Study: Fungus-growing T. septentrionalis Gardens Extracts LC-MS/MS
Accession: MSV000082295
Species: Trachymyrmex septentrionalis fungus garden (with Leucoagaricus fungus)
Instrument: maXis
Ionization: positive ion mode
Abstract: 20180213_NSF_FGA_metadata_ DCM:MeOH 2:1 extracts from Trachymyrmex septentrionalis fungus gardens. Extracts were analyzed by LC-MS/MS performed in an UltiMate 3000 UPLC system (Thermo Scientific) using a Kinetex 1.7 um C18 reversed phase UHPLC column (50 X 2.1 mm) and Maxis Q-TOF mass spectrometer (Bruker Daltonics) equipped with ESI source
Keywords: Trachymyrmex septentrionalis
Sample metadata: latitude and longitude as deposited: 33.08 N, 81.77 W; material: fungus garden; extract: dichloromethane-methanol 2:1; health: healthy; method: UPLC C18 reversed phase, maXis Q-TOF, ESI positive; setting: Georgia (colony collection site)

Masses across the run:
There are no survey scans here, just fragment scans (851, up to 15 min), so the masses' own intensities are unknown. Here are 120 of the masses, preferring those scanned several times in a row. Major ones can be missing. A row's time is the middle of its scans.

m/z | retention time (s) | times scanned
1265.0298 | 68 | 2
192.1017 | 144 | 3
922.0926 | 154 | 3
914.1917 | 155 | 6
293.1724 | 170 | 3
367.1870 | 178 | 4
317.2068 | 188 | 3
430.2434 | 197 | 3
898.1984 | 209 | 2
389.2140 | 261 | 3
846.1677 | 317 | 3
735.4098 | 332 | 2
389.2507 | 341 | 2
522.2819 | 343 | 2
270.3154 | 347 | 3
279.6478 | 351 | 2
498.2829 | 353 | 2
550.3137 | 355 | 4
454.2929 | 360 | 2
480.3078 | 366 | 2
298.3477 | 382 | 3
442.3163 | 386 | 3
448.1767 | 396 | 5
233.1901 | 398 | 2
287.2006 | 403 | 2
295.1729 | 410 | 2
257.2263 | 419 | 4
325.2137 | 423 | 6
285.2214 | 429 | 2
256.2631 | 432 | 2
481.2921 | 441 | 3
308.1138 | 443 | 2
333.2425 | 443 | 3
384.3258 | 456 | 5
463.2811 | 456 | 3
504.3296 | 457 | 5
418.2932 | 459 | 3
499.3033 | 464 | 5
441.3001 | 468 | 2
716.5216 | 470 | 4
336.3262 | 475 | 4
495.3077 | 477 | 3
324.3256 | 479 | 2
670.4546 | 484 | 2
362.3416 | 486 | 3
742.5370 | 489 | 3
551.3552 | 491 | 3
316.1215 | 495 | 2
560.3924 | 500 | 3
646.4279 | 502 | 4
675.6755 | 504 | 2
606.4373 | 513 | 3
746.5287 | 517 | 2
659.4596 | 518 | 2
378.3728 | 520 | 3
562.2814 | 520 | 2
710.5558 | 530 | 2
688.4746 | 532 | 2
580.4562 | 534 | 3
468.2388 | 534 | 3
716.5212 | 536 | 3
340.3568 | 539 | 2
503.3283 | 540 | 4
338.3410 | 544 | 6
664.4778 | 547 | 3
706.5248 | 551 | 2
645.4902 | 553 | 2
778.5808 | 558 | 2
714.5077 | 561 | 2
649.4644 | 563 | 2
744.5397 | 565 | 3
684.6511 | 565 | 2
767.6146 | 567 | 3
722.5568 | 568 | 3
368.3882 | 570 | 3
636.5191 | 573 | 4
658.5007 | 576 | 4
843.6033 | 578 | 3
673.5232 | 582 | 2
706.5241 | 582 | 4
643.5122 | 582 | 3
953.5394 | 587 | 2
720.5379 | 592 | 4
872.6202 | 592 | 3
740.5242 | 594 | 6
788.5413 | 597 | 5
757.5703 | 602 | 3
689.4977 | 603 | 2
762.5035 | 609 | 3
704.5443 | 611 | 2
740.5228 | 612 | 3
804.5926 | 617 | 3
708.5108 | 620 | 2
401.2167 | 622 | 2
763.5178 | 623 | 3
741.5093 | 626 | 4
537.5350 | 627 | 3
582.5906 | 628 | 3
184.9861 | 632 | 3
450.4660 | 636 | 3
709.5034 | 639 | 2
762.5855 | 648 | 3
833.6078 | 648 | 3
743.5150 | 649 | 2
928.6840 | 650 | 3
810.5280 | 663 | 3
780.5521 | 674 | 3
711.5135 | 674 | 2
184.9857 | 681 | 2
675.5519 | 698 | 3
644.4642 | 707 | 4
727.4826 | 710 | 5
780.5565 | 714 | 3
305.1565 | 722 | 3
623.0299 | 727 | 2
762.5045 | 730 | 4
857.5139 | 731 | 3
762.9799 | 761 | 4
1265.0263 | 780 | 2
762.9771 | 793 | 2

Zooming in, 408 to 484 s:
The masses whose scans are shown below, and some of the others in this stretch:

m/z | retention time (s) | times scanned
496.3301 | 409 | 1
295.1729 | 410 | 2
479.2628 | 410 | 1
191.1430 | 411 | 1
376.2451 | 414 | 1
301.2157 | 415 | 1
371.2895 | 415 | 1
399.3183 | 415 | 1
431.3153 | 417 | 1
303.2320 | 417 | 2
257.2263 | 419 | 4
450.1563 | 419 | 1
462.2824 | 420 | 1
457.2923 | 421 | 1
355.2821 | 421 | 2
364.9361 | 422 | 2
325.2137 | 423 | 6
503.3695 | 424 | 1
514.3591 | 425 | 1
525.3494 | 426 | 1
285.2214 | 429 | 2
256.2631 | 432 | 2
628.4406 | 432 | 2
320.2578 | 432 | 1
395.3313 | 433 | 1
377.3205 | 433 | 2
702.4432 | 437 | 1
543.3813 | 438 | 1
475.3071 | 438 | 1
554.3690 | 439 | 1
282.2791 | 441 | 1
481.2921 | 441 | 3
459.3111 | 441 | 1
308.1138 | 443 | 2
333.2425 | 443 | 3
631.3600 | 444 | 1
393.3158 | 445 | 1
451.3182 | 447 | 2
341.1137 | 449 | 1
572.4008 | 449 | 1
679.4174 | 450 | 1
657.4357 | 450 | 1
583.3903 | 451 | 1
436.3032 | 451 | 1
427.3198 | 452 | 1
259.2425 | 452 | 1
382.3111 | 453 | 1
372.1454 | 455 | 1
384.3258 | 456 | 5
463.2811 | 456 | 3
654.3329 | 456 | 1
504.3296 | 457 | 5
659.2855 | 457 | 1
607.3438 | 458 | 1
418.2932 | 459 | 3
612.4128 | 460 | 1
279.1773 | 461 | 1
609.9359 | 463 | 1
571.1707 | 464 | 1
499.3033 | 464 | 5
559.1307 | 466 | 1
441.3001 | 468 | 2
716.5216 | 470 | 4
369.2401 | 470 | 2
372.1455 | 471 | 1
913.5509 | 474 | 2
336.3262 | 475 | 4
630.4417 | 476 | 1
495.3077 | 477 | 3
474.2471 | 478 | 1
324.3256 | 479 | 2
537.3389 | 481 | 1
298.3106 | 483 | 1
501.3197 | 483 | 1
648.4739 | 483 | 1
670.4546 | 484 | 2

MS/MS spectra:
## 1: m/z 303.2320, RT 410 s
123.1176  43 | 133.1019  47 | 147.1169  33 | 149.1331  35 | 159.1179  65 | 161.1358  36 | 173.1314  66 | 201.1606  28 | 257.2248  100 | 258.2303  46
Assigned ions: 257.2248 C19H29+, 173.1314 C13H17+, 159.1179 C12H15+. Composition C20H31O2+; not identified further. (p = 1.00) Likely class: Prenol lipids.

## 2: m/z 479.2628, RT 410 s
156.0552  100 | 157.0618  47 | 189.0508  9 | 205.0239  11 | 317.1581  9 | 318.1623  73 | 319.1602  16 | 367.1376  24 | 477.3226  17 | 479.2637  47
Fragment formulas: 367.1376 C17H28NaO3S2+, 157.0618 C9H10NaO+. Ion formula probably C25H44NaO3S2+. (p = 0.65)

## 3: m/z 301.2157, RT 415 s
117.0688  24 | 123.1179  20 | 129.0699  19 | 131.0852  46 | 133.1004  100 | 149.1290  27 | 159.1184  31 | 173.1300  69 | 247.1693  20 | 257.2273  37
Assigned ions: 257.2273 C19H29+, 133.1004 C10H13+, 131.0852 C10H11+, 117.0688 C9H9+. Composition C20H29O2+; not identified further. (p = 1.00)

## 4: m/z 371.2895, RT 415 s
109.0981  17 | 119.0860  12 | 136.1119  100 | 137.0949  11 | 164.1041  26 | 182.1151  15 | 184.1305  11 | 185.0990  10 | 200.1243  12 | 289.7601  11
Assigned ions: 136.1119 C9H14N+, 119.0860 C9H11+. Composition C20H39N2O4+; not identified further. (p = 0.91)

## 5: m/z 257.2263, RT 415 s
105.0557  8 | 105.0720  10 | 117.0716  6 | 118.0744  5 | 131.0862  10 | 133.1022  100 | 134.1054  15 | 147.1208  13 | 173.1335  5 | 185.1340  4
Ion formula probably C19H29+. Possibly formed in the source. (p = 0.64)

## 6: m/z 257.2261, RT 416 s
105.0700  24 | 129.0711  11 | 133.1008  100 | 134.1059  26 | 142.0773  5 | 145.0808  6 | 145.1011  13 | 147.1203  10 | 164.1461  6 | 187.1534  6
Fragment formulas: 145.1011 C11H13+, 133.1008 C10H13+, 129.0711 C10H9+, 105.0700 C8H9+. Composition C19H29+; not identified further. (p = 1.00)

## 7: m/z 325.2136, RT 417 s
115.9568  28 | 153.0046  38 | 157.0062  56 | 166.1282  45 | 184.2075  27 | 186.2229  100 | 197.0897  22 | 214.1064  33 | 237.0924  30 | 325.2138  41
Ion formula probably C20H30NaO2+. Another ion of the same compound would help confirm this. Much of the strong signal is not assigned to this ion.

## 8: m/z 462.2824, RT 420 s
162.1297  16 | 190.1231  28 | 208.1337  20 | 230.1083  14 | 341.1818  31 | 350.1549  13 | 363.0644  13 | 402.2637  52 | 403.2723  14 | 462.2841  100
Precursor loses C2H4O2 to 402.2637.

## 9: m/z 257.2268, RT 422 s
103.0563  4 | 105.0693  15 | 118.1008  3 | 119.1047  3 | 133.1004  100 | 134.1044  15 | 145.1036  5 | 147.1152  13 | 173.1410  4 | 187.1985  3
Composition C19H29+; not identified further. Possibly formed in the source. (p = 0.92)

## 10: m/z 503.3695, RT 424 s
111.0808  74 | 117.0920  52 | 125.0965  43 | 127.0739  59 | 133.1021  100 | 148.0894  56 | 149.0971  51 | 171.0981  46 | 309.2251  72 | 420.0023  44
By mass alone: 149.0971 C10H13O+, 133.1021 C10H13+, 117.0920 C6H13O2+.

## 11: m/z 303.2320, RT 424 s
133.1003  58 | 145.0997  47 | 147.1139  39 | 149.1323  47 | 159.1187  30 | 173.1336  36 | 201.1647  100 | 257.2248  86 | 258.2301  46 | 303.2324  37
Assigned ions: 257.2248 C19H29+, 201.1647 C15H21+, 133.1003 C10H13+. Composition C20H31O2+; not identified further. (p = 1.00) Likely class: Prenol lipids.

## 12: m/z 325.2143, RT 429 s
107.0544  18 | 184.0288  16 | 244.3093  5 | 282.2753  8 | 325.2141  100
Composition C20H30NaO2+; not identified further. Another ion of the same compound would help confirm this.

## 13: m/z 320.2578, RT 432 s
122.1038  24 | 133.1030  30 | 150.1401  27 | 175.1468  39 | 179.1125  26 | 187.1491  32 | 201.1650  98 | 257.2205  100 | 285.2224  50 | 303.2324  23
Precursor loses NH3 to 303.2324, H2O + NH3 to 285.2224. Fragment formulas: 285.2224 C20H29O+, 201.1650 C15H21+, 187.1491 C14H19+. Composition C20H34NO2+; not identified further.

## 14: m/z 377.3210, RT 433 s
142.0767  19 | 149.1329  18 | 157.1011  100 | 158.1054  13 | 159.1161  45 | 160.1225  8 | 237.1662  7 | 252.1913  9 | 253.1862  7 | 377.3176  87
Assigned product ions: 159.1161 C12H15+, 157.1011 C12H13+, 149.1329 C11H17+. Ion formula probably C28H41+. (p = 0.75)

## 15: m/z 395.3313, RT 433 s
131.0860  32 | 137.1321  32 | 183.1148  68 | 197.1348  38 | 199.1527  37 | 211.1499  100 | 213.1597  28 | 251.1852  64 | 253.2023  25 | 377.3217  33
Precursor loses H2O to 377.3217. Assigned ions: 377.3217 C28H41+, 211.1499 C16H19+. Ion formula probably C28H43O+. Much of the strong signal is not assigned to this ion.

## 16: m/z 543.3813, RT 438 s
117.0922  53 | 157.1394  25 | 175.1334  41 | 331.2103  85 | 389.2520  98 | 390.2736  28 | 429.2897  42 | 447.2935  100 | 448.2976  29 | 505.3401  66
By mass alone: 117.0922 C6H13O2+.

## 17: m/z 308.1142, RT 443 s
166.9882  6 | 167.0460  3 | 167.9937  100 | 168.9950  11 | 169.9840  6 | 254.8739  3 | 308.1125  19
Candidate ion formulas, none certain: C12H22NO6S+, score 0.14.

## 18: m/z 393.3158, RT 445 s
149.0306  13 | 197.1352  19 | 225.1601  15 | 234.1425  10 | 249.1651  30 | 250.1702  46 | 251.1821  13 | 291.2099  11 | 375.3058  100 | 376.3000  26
Precursor loses H2O to 375.3058. Fragments: 375.3058 C28H39+, 291.2099 C22H27+, 249.1651 C19H21+. Ion formula probably C28H41O+. (p = 0.58)

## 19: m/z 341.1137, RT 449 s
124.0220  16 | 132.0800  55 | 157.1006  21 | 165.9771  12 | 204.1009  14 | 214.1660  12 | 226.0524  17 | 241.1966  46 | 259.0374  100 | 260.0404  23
Ion C19H21N2S2+, likely [M+H]+ of C19H20N2S2; structure open. (p = 0.91) Likely class: Benzothiazoles. This scan alone may not settle the call.

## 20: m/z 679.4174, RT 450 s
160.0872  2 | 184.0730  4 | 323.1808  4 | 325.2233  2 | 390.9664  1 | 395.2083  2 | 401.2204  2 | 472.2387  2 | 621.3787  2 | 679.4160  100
Candidate ion formulas, none certain: C36H59N2O10+, score 0.08.

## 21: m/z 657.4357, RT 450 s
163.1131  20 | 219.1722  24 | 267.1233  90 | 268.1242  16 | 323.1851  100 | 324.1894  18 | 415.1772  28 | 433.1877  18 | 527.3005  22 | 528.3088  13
Fragments: 415.1772 C23H27O7+, 323.1851 C18H27O5+, 267.1233 C14H19O5+. Tentatively CC(C)(C)c1cc(CCC(=O)OCC(CO)(CO)COC(=O)CCc2cc(C(C)(C)C)c(O)c(C(C)(C)C)c2)cc(C(C)(C)C)c1O (C39H60O8, [M+H]+). (p = 0.62). Likely class: Benzene and substituted derivatives.
Structure candidates for C39H60O8 [M+H]+, most likely first: CC(C)(C)c1cc(CCC(=O)OCC(CO)(CO)COC(=O)CCc2cc(C(C)(C)C)c(O)c(C(C)(C)C)c2)cc(C(C)(C)C)c1O: 62% | CC(C)(C)c1cc(CCC(=O)OCC(C)(COC(=O)CCc2cc(C(C)(C)C)c(O)c(C(C)(C)C)c2)C(O)O)cc(C(C)(C)C)c1O: 7% | other: 31%

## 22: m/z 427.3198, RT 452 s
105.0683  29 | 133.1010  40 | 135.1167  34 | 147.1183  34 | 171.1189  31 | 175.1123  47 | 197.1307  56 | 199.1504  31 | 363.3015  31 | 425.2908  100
Ion formula probably C28H43O3+. This scan alone may not settle the call. Much of the strong signal is not assigned to this ion.

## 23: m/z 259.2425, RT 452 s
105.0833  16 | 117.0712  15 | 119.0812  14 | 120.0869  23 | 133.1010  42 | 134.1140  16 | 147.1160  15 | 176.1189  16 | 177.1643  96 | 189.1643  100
Fragment formulas: 189.1643 C14H21+, 177.1643 C13H21+, 147.1160 C11H15+, 133.1010 C10H13+, 117.0712 C9H9+. Ion formula probably C19H31+. (p = 0.81)

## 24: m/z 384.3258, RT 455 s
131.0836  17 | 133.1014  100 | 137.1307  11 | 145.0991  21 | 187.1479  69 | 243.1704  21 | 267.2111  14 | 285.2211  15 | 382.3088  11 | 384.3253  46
Assigned ions: 285.2211 C20H29O+, 267.2111 C20H27+, 187.1479 C14H19+, 133.1014 C10H13+. Composition C26H42NO+; not identified further. (p = 0.93)

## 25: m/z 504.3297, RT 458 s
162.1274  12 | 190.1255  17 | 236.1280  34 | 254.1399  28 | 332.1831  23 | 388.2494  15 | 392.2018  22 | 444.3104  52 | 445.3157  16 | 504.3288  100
Precursor loses C2H4O2 to 444.3104. Fragment formulas: 332.1831 C17H27NNaO4+, 254.1399 C13H20NO4+, 236.1280 C13H18NO3+. Ion formula probably C27H47NNaO6+. (p = 0.61)

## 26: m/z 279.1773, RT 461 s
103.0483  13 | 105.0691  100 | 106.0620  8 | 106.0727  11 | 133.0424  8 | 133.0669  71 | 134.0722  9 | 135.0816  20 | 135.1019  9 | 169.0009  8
By mass alone: 135.0816 C9H11O+.

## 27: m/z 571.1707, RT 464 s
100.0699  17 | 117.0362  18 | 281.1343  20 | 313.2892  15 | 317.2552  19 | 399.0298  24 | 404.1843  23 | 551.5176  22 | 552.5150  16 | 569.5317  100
Ion formula probably C27H36N2NaO4S3+. Another ion of the same compound would help confirm this. Much of the strong signal is not assigned to this ion.

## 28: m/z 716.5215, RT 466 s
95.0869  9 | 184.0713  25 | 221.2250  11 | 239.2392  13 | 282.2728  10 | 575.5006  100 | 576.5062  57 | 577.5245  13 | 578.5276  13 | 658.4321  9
Composition C39H75NO8P+; not identified further. (p = 1.00) Likely class: Glycerophospholipids.

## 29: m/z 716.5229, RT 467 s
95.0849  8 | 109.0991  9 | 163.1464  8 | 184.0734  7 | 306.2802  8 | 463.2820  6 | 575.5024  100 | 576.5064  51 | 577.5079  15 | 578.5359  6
Peaks explained: 575.5024 C37H67O4+, 306.2802 C20H36NO+, 184.0734 C5H15NO4P+, 95.0849 C7H11+. Composition C39H75NO8P+; not identified further. (p = 0.98) Likely class: Glycerophospholipids.

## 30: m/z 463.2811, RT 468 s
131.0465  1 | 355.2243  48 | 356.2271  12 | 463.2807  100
Ion C28H40NaO4+, likely [M+Na]+ of C28H40O4; structure open. (p = 0.76).
Structure candidates for C28H40O4 [M+Na]+, most likely first: Jiangxienone, CC(C)C(C)C=CC(C)C1CCC2C(=CC(=O)OC3(C)CCC=CC3=O)C(=O)CCC21C: 48% | other: 52%

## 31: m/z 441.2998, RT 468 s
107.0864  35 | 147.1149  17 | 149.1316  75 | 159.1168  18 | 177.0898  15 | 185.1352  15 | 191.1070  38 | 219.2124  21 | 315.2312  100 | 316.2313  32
Fragments: 315.2312 C21H31O2+, 191.1070 C12H15O2+, 149.1316 C11H17+. Tentatively Jiangxienone, CC(C)C(C)C=CC(C)C1CCC2C(=CC(=O)OC3(C)CCC=CC3=O)C(=O)CCC21C or a related isomer (C28H40O4, [M+H]+). (p = 0.50). Likely class: Prenol lipids.
Structure candidates for C28H40O4 [M+H]+, most likely first: Jiangxienone, CC(C)C(C)C=CC(C)C1CCC2C(=CC(=O)OC3(C)CCC=CC3=O)C(=O)CCC21C: 33% | other: 67%

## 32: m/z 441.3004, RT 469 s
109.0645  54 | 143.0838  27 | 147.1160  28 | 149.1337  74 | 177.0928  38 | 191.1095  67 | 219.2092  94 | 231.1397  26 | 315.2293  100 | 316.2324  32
Ion formula probably C28H41O4+. Another ion of the same compound would help confirm this.

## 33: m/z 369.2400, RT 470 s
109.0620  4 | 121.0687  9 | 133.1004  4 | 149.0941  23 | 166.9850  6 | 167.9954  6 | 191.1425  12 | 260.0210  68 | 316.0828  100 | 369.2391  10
Ion formula probably C22H34NaO3+. Another ion of the same compound would help confirm this. Much of the strong signal is not assigned to this ion.

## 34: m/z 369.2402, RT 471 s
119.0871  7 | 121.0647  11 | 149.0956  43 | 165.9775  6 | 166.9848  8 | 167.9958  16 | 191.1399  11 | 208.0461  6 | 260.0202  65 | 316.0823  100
Ion formula probably C22H34NaO3+. Another ion of the same compound would help confirm this. Much of the strong signal is not assigned to this ion.

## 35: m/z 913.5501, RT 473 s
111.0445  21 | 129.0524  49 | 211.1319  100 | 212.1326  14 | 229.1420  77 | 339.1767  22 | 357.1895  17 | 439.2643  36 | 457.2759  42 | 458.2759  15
Peaks explained: 229.1420 C12H21O4+, 211.1319 C12H19O3+. Ion formula probably C48H81O16+. (p = 0.75)

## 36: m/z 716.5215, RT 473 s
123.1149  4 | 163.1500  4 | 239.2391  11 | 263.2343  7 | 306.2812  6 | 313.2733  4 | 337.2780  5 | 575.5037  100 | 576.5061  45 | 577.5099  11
Fragment formulas: 575.5037 C37H67O4+, 306.2812 C20H36NO+. Lipid: PE 34:2 (C39H74NO8P, [M+H]+).

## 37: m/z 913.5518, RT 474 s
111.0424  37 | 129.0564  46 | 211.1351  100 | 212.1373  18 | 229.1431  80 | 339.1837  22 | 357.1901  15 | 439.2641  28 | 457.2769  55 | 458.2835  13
Ion formula probably C48H81O16+. This scan alone may not settle the call. Much of the strong signal is not assigned to this ion.

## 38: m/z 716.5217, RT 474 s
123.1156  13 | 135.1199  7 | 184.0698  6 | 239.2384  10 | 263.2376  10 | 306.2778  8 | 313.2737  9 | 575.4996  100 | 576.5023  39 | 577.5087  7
Peaks explained: 313.2737 C19H37O3+, 306.2778 C20H36NO+, 263.2376 C18H31O+, 239.2384 C16H31O+. Composition C39H75NO8P+; not identified further. (p = 1.00) Likely class: Glycerophospholipids.

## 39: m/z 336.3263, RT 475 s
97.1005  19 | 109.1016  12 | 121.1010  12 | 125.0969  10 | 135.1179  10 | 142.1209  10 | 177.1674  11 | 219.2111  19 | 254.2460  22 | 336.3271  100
Fragments: 254.2460 C16H32NO+, 219.2111 C16H27+, 125.0969 C8H13O+, 121.1010 C9H13+, 109.1016 C8H13+, 97.1005 C7H13+. Ion formula probably C22H42NO+. (p = 0.58)

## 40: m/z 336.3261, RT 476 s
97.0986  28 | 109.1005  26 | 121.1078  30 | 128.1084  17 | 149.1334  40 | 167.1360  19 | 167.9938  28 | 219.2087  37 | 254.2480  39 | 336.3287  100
Ion formula probably C22H42NO+.

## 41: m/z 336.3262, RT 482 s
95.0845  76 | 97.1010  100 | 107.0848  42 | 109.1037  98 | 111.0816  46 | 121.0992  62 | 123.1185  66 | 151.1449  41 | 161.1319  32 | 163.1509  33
Assigned product ions: 161.1319 C12H17+, 111.0816 C7H11O+, 107.0848 C8H11+, 97.1010 C7H13+, 95.0845 C7H11+. Ion formula probably C22H42NO+. Much of the strong signal is not assigned to this ion.

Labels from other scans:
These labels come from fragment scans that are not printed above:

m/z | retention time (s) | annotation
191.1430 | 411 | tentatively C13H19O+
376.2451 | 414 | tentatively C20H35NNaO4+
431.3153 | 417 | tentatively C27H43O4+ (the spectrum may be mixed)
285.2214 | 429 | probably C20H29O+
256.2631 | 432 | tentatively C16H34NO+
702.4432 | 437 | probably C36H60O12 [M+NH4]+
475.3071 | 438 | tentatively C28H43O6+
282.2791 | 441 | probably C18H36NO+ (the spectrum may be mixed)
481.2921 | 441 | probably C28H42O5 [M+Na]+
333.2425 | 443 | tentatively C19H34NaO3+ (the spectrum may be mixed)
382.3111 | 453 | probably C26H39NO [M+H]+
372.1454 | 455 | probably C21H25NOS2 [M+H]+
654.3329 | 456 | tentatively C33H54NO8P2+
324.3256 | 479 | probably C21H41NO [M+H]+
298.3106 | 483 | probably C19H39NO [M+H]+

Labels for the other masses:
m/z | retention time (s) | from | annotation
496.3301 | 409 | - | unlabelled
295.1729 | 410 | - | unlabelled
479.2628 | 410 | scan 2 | tentatively C25H44NaO3S2+
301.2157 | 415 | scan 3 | C20H29O2+
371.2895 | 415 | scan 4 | C20H39N2O4+
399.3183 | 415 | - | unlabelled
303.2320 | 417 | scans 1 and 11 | C20H31O2+
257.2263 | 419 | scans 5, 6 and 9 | tentatively C19H29+
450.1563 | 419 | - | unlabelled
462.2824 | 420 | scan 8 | unlabelled
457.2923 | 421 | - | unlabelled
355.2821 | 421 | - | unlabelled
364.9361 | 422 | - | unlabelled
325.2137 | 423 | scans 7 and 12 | tentatively C20H30NaO2+ (the spectrum may be mixed)
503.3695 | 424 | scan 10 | unlabelled
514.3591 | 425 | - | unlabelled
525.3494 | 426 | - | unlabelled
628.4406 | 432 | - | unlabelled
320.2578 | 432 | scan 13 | probably C20H34NO2+
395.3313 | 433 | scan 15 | tentatively C28H43O+ (the spectrum may be mixed)
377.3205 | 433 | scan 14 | tentatively C28H41+
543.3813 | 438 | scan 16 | unlabelled
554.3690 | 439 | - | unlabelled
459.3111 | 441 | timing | probably [M+H]+ of the molecule that gives 481.2921 (C28H42O5)
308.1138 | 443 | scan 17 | unlabelled
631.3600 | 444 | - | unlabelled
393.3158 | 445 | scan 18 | tentatively C28H41O+
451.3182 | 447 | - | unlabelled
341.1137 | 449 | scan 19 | probably C19H20N2S2 [M+H]+
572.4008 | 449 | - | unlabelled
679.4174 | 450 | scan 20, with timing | probably [M+Na]+ of the molecule that gives 657.4357 (C39H60O8), usually a lab contaminant
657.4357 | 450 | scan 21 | tentatively CC(C)(C)c1cc(CCC(=O)OCC(CO)(CO)COC(=O)CCc2cc(C(C)(C)C)c(O)c(C(C)(C)C)c2)cc(C(C)(C)C)c1O, C39H60O8 [M+H]+, usually a lab contaminant
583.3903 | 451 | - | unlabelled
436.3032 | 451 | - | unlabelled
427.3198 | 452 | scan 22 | tentatively C28H43O3+ (the spectrum may be mixed)
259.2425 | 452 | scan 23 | tentatively C19H31+
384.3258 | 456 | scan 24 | C26H42NO+
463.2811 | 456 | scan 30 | probably C28H40O4 [M+Na]+
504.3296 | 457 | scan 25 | tentatively C27H47NNaO6+
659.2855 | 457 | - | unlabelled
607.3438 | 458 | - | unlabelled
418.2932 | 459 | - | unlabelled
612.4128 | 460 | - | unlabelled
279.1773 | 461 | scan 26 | unlabelled
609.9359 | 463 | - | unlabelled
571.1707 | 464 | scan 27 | tentatively C27H36N2NaO4S3+ (the spectrum may be mixed)
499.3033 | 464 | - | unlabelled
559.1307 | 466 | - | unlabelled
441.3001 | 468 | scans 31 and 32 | tentatively Jiangxienone or an isomer, C28H40O4 [M+H]+
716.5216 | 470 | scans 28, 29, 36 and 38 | PE 34:2, C39H74NO8P [M+H]+
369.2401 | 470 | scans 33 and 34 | tentatively C22H34NaO3+ (the spectrum may be mixed)
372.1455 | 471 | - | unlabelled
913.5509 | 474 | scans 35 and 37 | tentatively C48H81O16+
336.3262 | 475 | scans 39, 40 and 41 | tentatively C22H42NO+
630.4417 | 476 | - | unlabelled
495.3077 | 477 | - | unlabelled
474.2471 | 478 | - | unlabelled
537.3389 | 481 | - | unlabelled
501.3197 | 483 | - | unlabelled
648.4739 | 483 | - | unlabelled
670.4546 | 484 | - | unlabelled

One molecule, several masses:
- At 441 s, 2 masses probably come from one molecule, C28H42O5: 481.2921 [M+Na]+ and 459.3111 [M+H]+.
- At 450 s, 2 masses probably come from one molecule, tentatively CC(C)(C)c1cc(CCC(=O)OCC(CO)(CO)COC(=O)CCc2cc(C(C)(C)C)c(O)c(C(C)(C)C)c2)cc(C(C)(C)C)c1O (C39H60O8), usually a lab contaminant: 657.4357 [M+H]+ and 679.4174 [M+Na]+.